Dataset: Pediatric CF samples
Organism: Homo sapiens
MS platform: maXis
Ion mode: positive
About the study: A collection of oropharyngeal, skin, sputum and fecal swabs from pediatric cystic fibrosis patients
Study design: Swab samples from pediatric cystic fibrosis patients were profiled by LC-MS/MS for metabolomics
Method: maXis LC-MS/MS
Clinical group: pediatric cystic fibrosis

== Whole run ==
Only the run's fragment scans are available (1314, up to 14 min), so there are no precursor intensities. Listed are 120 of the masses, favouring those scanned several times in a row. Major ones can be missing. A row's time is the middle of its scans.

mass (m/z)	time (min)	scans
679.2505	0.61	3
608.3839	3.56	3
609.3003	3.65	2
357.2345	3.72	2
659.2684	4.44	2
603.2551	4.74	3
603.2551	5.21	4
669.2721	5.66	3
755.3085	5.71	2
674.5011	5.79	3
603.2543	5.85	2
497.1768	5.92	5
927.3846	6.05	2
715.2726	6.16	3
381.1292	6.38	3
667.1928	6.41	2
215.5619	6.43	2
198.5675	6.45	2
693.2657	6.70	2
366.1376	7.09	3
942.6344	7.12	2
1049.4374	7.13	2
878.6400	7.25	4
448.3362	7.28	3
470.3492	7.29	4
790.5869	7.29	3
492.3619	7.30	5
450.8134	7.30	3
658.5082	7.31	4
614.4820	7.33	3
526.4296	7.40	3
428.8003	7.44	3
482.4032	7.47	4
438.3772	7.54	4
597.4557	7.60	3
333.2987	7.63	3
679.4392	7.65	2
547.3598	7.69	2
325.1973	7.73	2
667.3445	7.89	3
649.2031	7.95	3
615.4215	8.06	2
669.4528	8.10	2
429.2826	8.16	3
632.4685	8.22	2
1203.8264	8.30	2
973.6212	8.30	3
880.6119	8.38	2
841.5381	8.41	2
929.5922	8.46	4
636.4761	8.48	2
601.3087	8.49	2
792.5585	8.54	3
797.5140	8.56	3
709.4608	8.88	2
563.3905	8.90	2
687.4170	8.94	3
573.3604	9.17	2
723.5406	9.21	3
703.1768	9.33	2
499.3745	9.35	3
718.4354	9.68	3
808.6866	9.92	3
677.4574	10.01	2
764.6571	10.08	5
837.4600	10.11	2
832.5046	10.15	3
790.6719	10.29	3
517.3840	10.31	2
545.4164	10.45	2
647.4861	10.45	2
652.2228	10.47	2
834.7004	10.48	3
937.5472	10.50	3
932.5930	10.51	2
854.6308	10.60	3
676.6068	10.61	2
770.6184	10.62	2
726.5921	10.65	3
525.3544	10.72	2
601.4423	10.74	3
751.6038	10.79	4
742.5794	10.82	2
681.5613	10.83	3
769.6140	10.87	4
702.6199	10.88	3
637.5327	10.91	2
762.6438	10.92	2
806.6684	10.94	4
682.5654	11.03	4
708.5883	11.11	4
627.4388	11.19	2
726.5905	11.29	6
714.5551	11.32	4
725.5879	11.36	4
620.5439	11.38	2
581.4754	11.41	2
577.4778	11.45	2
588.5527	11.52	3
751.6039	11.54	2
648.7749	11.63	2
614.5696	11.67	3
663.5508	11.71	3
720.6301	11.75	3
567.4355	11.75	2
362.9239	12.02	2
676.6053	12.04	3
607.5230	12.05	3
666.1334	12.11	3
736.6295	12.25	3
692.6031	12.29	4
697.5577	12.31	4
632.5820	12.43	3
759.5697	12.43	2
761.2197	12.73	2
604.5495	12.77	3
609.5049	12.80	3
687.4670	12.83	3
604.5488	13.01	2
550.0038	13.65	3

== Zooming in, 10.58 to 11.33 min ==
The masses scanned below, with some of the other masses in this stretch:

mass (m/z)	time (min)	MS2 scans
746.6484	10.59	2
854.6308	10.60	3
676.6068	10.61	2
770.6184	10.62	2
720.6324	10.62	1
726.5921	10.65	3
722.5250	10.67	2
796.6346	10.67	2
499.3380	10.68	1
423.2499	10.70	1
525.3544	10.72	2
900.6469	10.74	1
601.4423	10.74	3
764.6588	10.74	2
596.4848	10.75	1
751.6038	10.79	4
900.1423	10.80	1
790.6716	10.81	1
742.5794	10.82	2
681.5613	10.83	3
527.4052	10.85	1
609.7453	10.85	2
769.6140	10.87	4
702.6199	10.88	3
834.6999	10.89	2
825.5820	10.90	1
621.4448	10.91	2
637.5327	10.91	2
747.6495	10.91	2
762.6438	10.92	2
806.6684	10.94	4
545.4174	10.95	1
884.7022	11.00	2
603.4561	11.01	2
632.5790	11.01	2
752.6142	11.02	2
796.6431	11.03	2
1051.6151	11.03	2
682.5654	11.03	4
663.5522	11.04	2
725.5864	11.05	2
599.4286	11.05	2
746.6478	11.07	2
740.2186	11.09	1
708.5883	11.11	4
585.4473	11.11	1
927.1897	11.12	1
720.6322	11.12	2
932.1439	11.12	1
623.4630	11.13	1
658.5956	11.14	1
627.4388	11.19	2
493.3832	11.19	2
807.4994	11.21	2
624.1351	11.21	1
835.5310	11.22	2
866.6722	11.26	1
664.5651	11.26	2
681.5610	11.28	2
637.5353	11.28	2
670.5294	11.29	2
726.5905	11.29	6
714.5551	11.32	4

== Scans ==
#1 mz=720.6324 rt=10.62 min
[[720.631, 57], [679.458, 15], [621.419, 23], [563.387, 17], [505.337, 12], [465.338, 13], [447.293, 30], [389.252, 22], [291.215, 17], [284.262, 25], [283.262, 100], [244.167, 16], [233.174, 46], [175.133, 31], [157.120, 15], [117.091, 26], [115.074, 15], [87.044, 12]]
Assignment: Tentatively CCCCCCCCCCCCCCCC(=O)OCCOCCOCCOCCOCCOCCOCCCCCCCCCCCCC or a related isomer (C41H82O8, [M+NH4]+). This scan alone may not settle the call. Estimated probability 0.56.
Peak assignments: 87.044 C4H7O2+; 115.074 C6H11O2+; 117.091 C6H13O2+; 175.133 C9H19O3+; 233.174 C12H25O4+; 283.262 C18H35O2+; 291.215 C15H31O5+; 389.252 C20H37O7+; 720.631 precursor

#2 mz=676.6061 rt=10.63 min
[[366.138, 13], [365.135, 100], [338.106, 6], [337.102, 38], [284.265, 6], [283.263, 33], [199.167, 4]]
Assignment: Ion formula probably C39H82NO7+.

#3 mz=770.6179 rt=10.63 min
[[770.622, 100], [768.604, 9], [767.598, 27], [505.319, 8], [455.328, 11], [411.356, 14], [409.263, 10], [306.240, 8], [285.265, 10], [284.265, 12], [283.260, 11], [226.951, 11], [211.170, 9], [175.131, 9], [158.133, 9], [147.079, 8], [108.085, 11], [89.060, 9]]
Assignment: By mass alone: 89.060 C4H9O2+. Often a marker: 89.060 (polyethylene glycol unit); isomers are possible. No formula scored well. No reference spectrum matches.

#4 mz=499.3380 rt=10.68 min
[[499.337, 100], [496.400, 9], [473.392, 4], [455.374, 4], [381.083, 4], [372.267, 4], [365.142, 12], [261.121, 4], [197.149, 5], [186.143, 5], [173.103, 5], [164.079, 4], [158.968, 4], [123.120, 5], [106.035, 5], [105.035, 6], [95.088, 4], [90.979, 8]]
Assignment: Ion formula probably C29H48NaO5+. Another ion of the same compound would help confirm this.

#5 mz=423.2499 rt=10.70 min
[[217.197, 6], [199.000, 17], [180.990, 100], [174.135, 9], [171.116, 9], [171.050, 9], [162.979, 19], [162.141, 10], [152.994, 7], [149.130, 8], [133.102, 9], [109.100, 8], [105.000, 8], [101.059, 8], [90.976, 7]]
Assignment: Ion formula probably C20H40O7P+. Estimated probability 0.68.
Ranked candidates for C20H39O7P [M+H]+: 0.10 dibutyl 2-dibutoxyphosphorylbutanedioate, CCCCOC(=O)CC(C(=O)OCCCC)P(=O)(OCCCC)OCCCC; 0.04 (1,4-dioctoxy-1,4-dioxobutan-2-yl)phosphonic acid, CCCCCCCCOC(=O)CC(C(=O)OCCCCCCCC)P(=O)(O)O; 0.86 not listed
Peak assignments: 101.059 C5H9O2+; 109.100 C8H13+; 152.994 C3H6O5P+; 162.979 C4H4O5P+; 171.116 C13H15+; 180.990 C4H6O6P+; 199.000 C4H8O7P+

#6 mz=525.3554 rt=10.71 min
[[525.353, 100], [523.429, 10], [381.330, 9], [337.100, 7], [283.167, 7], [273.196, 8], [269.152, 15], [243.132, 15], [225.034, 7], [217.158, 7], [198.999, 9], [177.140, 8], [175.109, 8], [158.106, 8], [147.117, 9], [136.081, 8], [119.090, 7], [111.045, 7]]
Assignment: Ion formula probably C31H50NaO5+. This scan alone may not settle the call.

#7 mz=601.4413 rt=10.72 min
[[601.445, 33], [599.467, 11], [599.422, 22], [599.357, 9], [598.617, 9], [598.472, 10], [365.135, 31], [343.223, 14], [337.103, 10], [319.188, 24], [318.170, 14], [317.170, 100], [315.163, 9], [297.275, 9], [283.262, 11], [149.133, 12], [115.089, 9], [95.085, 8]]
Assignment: Ion formula probably C37H61O6+. This scan alone may not settle the call. Much of the strong signal is not assigned to this ion.

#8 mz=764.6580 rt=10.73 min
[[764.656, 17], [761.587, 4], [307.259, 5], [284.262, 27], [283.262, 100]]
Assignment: Tentatively CCCCCCCCCCCCCCCC(=O)OCCOCCOCCOCCOCCOCCOCCOCCCCCCCCCCCCC or a related isomer (C43H86O9, [M+NH4]+). Estimated probability 0.50.
Peak assignments: 283.262 C18H35O2+; 764.656 precursor

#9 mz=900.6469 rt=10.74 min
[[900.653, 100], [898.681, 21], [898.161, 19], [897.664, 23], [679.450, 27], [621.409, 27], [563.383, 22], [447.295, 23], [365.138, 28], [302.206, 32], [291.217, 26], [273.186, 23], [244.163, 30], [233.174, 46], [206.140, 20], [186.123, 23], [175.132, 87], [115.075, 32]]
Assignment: By mass alone: 115.075 C6H11O2+. No formula scored well. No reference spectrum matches.

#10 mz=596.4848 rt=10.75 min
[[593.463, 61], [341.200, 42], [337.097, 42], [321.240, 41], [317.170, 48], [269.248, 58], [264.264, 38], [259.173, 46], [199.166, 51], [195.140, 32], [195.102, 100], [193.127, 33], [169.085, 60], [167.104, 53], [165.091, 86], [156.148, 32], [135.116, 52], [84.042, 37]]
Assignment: Ion formula C35H66NO6+; adduct and structure open. This scan alone may not settle the call.

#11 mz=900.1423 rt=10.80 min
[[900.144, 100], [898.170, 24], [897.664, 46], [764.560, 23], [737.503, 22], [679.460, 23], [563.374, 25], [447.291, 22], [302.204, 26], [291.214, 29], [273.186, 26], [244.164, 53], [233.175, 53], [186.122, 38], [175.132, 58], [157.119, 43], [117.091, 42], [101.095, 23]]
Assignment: By mass alone: 117.091 C6H13O2+. No formula scored well. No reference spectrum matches.

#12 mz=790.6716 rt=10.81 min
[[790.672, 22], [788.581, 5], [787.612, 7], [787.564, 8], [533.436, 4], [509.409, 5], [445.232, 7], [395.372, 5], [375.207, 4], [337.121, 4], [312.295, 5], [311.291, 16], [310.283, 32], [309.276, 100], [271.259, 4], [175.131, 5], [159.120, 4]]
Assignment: Ion formula probably C45H92NO9+. This scan alone may not settle the call.

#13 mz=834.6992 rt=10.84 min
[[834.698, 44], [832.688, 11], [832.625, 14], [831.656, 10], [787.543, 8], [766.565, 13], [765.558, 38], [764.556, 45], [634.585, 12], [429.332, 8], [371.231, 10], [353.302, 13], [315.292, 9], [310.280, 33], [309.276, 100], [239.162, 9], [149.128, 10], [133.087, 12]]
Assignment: By mass alone: 149.128 C6H17N2O2+. No formula scored well. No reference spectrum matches.

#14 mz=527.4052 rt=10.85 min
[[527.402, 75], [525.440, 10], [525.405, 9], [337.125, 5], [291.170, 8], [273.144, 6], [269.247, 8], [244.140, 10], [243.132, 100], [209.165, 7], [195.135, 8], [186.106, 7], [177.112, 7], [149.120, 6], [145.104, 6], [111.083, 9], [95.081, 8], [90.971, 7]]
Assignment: Ion formula probably C32H56NaO4+. Another ion of the same compound would help confirm this. Much of the strong signal is not assigned to this ion.

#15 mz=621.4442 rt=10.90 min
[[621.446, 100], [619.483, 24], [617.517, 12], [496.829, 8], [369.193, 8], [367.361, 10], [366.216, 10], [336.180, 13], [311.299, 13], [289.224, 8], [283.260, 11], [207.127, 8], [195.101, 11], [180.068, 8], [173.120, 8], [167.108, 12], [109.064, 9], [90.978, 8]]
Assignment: Ion formula probably C38H62NaO5+. Another ion of the same compound would help confirm this.

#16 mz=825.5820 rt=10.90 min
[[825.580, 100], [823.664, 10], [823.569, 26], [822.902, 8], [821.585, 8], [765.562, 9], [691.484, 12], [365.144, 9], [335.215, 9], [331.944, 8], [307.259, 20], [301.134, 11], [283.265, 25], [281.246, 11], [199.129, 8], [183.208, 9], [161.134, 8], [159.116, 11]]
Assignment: Mass differences fit C2H4O2 to 765.562. By mass alone: 159.116 C12H15+. No formula scored well. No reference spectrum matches.

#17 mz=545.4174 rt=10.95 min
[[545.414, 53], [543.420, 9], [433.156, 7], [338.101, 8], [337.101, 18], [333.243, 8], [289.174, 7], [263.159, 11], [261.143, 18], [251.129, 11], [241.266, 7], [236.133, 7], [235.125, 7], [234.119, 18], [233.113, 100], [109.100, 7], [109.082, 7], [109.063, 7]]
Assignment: Ion formula probably C32H58NaO5+. This scan alone may not settle the call. Estimated probability 0.57.
Peak assignments: 109.100 C8H13+; 233.113 C12H18NaO3+; 333.243 C21H33O3+; 545.414 precursor

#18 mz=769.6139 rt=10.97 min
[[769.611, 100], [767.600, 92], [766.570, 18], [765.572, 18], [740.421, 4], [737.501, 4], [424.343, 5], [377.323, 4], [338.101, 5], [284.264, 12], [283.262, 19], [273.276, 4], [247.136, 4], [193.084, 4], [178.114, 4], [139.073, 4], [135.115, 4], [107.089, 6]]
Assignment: Ion formula probably C43H86NaO9+. Another ion of the same compound would help confirm this.

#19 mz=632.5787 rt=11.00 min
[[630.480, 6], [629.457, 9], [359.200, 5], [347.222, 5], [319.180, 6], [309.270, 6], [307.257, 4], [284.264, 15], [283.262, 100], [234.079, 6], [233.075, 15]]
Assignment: Likely formula C37H74O6 ([M+NH4]+, ion C37H78NO6+). Estimated probability 0.91. Likely class: Fatty Acyls. This scan alone may not settle the call.
Ranked candidates for C37H74O6 [M+NH4]+: 0.45 CCCCCCCCCCCCCCCC(=O)OCCOCCOCCOCCOCCCCCCCCCCCCC; 0.55 not listed
Peak assignments: 283.262 C18H35O2+

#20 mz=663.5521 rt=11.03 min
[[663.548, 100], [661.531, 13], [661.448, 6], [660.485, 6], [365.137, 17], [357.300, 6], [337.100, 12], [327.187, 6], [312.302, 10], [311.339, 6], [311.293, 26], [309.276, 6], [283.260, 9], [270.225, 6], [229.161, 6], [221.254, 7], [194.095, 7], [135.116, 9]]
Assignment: By mass alone: 135.116 C10H15+. No formula scored well. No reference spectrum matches.

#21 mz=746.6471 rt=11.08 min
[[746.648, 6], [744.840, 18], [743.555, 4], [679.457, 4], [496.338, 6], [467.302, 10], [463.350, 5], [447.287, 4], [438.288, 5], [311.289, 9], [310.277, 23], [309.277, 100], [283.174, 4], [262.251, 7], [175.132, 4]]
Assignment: Formula candidates: C43H88NO8+ 0.19. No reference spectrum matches.

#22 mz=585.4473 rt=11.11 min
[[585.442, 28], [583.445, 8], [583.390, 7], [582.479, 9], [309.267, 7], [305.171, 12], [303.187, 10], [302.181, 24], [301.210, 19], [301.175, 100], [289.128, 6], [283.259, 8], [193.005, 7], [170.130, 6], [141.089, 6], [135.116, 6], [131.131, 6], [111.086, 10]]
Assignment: Ion formula probably C37H61O5+. This scan alone may not settle the call. Much of the strong signal is not assigned to this ion.

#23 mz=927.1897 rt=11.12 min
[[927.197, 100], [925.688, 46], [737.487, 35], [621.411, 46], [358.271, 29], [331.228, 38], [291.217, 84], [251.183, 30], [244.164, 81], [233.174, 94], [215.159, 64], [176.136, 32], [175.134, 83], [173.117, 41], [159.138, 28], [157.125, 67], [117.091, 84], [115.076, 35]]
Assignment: By mass alone: 173.117 C9H17O3+, 159.138 C9H19O2+, 117.091 C6H13O2+. No formula scored well. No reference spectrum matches.

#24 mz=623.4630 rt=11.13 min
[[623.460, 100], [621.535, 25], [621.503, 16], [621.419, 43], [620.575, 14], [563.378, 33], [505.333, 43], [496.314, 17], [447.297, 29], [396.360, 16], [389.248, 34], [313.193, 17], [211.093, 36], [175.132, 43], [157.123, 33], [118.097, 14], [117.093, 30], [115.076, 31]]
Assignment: Ion formula probably C38H64NaO5+. Another ion of the same compound would help confirm this.

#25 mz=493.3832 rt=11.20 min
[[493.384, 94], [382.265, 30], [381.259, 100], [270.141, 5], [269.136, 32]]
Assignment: Likely formula C28H54O5 ([M+Na]+, ion C28H54NaO5+). Estimated probability 0.84.
Ranked candidates for C28H54O5 [M+Na]+: 0.21 2-ethylhexyl 6-[6-(2-ethylhexoxy)-6-oxohexoxy]hexanoate, CCCCC(CC)COC(=O)CCCCCOCCCCCC(=O)OCC(CC)CCCC; 0.03 CCCCC(CC)COC(=O)CC(OCC(CC)CCCC)C(=O)OCC(CC)CCCC (in silico); 0.76 not listed
Peak assignments: 269.136 C12H22NaO5+; 381.259 C20H38NaO5+; 493.384 precursor

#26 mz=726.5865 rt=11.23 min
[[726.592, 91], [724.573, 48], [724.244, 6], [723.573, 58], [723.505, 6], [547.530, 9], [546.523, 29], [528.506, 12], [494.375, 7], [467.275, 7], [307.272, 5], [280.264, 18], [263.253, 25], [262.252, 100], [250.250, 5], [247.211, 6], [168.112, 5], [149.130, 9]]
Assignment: Probably HexCer 36:2;O2, C42H79NO8, as [M+H]+. Estimated probability 0.89.
Peak assignments: 262.252 C18H32N+; 280.264 C18H34NO+; 546.523 C36H68NO2+; 726.592 precursor

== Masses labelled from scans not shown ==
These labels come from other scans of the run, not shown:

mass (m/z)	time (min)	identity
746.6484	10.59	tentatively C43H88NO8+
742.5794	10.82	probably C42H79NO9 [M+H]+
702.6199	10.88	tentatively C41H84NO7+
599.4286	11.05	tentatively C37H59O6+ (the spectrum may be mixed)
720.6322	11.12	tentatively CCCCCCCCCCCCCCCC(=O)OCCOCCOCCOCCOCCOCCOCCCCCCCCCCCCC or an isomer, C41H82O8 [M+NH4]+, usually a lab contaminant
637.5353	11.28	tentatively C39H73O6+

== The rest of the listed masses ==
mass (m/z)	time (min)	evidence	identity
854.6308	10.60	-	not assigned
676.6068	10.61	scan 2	tentatively C39H82NO7+
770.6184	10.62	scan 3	not assigned
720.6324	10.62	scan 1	tentatively CCCCCCCCCCCCCCCC(=O)OCCOCCOCCOCCOCCOCCOCCCCCCCCCCCCC or an isomer, C41H82O8 [M+NH4]+, usually a lab contaminant
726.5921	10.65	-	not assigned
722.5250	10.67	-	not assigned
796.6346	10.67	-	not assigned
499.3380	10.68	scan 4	tentatively C29H48NaO5+
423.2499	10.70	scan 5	tentatively C20H40O7P+
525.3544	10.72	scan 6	tentatively C31H50NaO5+
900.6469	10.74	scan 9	not assigned
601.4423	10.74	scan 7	tentatively C37H61O6+ (the spectrum may be mixed)
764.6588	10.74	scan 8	tentatively CCCCCCCCCCCCCCCC(=O)OCCOCCOCCOCCOCCOCCOCCOCCCCCCCCCCCCC or an isomer, C43H86O9 [M+NH4]+, usually a lab contaminant
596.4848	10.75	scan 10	probably C35H66NO6+
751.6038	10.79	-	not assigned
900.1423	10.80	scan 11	not assigned
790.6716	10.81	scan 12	tentatively C45H92NO9+
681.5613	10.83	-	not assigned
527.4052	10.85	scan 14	tentatively C32H56NaO4+ (the spectrum may be mixed)
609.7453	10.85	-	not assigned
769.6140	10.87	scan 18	tentatively C43H86NaO9+
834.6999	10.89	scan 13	not assigned
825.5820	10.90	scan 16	not assigned
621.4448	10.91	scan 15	tentatively C38H62NaO5+
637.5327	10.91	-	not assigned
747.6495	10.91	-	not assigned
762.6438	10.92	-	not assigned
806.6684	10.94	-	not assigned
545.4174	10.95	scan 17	tentatively C32H58NaO5+
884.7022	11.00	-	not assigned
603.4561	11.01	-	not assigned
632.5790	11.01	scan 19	probably C37H74O6 [M+NH4]+
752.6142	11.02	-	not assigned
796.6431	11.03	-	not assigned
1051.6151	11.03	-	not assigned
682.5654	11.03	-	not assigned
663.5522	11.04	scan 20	not assigned
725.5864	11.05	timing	probably [M+Na]+ of the molecule that gives 720.6322 (C41H82O8), usually a lab contaminant
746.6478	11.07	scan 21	not assigned
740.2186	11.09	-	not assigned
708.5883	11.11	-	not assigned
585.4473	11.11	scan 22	tentatively C37H61O5+ (the spectrum may be mixed)
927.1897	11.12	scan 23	not assigned
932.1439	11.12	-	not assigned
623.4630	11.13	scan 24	tentatively C38H64NaO5+
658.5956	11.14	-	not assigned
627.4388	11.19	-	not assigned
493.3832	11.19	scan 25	probably C28H54O5 [M+Na]+
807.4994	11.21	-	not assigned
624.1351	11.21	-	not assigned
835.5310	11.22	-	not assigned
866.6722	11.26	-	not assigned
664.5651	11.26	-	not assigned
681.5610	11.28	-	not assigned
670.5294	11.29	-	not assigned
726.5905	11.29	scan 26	likely HexCer 36:2;O2, C42H79NO8 [M+H]+
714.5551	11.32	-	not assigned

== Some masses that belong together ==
- At 11.12 min, 2 masses probably come from one molecule, tentatively CCCCCCCCCCCCCCCC(=O)OCCOCCOCCOCCOCCOCCOCCCCCCCCCCCCC or an isomer (C41H82O8), usually a lab contaminant: 720.6322 [M+NH4]+ and 725.5864 [M+Na]+.